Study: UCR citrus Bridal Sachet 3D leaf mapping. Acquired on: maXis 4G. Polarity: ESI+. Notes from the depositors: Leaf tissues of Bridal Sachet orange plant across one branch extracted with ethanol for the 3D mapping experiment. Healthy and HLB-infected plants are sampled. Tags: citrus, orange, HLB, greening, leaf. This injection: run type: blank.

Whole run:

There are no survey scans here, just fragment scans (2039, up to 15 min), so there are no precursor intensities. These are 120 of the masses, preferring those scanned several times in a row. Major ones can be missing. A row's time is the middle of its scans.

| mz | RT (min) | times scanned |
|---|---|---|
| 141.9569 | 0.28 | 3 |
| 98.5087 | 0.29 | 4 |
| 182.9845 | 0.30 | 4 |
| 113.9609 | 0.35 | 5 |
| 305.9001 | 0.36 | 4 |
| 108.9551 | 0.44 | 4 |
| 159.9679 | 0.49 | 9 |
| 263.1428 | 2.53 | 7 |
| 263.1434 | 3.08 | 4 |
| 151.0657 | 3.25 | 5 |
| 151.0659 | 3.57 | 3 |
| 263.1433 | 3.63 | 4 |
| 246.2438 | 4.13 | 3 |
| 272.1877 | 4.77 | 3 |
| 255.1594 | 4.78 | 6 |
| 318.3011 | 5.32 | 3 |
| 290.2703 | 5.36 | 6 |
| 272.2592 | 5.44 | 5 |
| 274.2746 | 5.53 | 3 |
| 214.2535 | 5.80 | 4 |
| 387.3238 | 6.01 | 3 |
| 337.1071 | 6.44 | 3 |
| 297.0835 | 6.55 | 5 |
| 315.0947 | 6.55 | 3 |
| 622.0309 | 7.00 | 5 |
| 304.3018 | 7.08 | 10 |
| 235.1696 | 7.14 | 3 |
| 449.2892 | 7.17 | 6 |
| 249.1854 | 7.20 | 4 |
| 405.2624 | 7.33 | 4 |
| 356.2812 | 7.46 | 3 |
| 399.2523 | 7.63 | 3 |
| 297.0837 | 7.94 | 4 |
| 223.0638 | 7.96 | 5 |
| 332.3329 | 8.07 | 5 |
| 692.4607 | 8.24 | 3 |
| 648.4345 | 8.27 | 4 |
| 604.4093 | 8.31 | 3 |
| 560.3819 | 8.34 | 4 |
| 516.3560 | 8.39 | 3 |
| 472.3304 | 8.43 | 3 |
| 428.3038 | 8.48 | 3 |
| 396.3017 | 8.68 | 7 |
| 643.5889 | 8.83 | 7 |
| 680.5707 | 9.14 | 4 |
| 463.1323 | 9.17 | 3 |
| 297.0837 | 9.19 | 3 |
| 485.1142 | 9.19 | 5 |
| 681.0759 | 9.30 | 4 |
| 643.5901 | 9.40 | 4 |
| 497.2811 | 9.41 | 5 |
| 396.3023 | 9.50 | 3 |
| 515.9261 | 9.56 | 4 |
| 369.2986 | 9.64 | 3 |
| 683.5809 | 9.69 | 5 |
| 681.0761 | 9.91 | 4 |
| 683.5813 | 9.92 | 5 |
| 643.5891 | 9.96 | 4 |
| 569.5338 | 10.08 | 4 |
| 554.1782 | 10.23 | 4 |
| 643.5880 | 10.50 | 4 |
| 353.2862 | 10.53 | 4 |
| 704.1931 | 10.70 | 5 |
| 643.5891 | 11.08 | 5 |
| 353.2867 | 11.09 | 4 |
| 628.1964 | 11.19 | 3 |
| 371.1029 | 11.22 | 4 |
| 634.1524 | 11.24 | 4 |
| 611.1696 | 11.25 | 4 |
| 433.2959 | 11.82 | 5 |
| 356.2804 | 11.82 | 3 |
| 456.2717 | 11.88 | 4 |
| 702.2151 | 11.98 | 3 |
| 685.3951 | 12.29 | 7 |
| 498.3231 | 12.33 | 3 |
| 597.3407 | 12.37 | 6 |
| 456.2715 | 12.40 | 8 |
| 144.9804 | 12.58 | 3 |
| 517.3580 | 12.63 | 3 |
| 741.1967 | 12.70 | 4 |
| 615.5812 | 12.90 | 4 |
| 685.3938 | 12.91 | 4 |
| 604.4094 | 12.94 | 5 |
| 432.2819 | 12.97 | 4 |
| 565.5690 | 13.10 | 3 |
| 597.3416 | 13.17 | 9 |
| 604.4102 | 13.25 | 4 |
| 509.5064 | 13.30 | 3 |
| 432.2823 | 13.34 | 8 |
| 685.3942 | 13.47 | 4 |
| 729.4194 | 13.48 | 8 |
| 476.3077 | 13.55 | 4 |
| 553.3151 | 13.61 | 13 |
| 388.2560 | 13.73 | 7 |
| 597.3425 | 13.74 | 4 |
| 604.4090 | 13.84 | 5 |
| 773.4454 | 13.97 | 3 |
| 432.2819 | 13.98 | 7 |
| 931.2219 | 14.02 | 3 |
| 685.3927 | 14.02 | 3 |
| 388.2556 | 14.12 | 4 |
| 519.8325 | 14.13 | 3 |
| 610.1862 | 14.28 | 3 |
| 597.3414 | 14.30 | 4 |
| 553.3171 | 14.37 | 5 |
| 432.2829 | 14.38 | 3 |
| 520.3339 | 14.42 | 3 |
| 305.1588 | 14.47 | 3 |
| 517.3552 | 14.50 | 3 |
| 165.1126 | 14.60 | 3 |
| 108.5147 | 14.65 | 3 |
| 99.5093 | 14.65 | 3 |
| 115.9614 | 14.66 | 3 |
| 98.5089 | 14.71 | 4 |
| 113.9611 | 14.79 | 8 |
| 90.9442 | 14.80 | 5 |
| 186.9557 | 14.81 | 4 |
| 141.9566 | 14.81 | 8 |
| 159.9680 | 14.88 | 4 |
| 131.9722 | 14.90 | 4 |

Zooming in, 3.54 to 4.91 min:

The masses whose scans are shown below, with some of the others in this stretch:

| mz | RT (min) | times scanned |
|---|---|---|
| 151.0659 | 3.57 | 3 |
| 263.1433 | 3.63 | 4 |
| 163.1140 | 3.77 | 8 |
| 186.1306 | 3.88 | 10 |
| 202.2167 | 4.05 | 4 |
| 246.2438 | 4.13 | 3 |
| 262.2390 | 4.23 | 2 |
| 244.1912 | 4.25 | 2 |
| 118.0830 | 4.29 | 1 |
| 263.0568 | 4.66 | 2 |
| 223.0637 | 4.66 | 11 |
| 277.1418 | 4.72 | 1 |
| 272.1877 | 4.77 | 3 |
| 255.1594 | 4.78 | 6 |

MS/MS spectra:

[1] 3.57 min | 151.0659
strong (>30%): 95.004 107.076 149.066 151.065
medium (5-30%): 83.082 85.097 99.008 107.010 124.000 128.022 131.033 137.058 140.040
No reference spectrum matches. No formula scored well. Losses from the precursor: CO2 to 107.076, C4H8 to 95.004.

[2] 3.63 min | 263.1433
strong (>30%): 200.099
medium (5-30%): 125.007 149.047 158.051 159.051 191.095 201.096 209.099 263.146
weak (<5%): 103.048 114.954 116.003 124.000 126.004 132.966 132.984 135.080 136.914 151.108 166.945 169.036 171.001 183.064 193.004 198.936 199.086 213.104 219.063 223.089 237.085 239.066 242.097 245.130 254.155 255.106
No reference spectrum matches. Tentative formulas, best first: C11H23N2O3S+, score 0.12.

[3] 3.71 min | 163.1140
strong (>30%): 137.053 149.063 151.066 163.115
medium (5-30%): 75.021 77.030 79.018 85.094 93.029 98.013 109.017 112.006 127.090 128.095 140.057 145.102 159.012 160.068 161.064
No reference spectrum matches. No formula scored well. Losses from the precursor: H2O to 145.102.

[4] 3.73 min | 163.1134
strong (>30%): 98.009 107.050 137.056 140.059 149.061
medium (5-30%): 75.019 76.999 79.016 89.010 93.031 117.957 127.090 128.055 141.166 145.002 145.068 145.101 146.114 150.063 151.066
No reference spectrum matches. No formula scored well. Losses from the precursor: C4H8 to 107.050. By mass alone: 145.101 C11H13+.

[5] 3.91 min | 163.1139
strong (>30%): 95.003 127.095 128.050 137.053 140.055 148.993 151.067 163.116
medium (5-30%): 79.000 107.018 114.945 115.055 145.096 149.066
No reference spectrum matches. No formula scored well.

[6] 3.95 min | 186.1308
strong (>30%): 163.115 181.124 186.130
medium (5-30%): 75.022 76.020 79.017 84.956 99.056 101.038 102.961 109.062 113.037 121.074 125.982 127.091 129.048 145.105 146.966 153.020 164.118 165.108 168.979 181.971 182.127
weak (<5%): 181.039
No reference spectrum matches. No formula scored well.

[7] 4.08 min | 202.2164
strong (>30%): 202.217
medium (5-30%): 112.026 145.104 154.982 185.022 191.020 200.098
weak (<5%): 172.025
Ion formula probably C12H28NO+.

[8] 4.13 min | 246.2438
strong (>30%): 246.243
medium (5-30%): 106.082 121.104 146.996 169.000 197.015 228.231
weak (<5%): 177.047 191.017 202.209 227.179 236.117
Ion formula probably C14H32NO2+.

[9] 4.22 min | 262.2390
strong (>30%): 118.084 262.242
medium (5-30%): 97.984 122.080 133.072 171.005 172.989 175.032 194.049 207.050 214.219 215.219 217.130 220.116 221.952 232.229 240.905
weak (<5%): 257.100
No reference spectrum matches. No formula scored well. Losses from the precursor: CH2O to 232.229. By mass alone: 122.080 C4H12NO3+.

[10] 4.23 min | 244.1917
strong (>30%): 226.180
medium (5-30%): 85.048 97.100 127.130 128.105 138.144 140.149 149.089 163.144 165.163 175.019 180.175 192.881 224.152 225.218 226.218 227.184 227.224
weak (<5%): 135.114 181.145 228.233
Tentatively N-Undecanoylglycine, CCCCCCCCCCC(=O)NCC(=O)O or a related isomer (C13H25NO3, [M+H]+).
Annotated peaks: 226.180: C13H24NO2+ (loss of H2O) | 180.175: C12H22N+ (loss of CH2O2 + H2O) | 165.163: C12H21+ (loss of CH5NO3) | 97.100: C7H13+

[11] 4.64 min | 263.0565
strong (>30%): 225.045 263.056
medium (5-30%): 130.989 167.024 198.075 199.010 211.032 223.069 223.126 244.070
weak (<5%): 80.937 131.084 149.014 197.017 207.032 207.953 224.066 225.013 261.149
Likely siloxane background ion. A better scan would help confirm this.

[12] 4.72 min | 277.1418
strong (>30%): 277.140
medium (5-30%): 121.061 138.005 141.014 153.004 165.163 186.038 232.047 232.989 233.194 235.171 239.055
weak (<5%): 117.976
Composition C14H22NaO4+; not identified further. This ion alone may not settle the call.

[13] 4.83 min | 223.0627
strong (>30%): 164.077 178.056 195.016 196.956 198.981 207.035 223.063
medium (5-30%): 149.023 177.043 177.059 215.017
Likely siloxane background ion. A better scan would help confirm this.

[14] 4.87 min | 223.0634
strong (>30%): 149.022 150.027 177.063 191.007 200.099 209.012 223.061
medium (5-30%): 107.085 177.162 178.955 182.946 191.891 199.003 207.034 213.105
Likely siloxane background ion. A better scan would help confirm this.

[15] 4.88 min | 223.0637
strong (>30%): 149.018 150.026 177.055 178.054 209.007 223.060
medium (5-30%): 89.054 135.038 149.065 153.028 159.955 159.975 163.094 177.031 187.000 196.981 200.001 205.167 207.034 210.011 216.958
Likely siloxane background ion. A better scan would help confirm this.

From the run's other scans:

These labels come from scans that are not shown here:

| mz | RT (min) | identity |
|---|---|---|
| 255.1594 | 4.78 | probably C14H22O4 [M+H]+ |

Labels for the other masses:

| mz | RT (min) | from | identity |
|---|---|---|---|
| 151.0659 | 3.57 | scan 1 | unassigned |
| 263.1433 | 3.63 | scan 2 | unassigned |
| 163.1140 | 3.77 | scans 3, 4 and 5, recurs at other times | unassigned (perhaps background, or a peak's tail) |
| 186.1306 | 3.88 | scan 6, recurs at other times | unassigned (perhaps background, or a peak's tail) |
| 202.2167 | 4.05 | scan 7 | tentatively C12H28NO+ |
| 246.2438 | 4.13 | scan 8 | tentatively C14H32NO2+ |
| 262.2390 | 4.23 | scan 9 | unassigned |
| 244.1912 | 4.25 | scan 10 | tentatively N-Undecanoylglycine or an isomer, C13H25NO3 [M+H]+ |
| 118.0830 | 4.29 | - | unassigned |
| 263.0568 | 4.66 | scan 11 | probably a siloxane background ion |
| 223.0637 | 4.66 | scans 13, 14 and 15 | probably a siloxane background ion |
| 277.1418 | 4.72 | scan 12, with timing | probably [M+Na]+ of the molecule that gives 255.1594 (C14H22O4) |
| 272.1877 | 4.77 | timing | probably [M+NH4]+ of the molecule that gives 255.1594 (C14H22O4) |

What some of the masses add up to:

- At 4.78 min, 3 masses probably come from one molecule, C14H22O4: 255.1594 [M+H]+, 277.1418 [M+Na]+ and 272.1877 [M+NH4]+.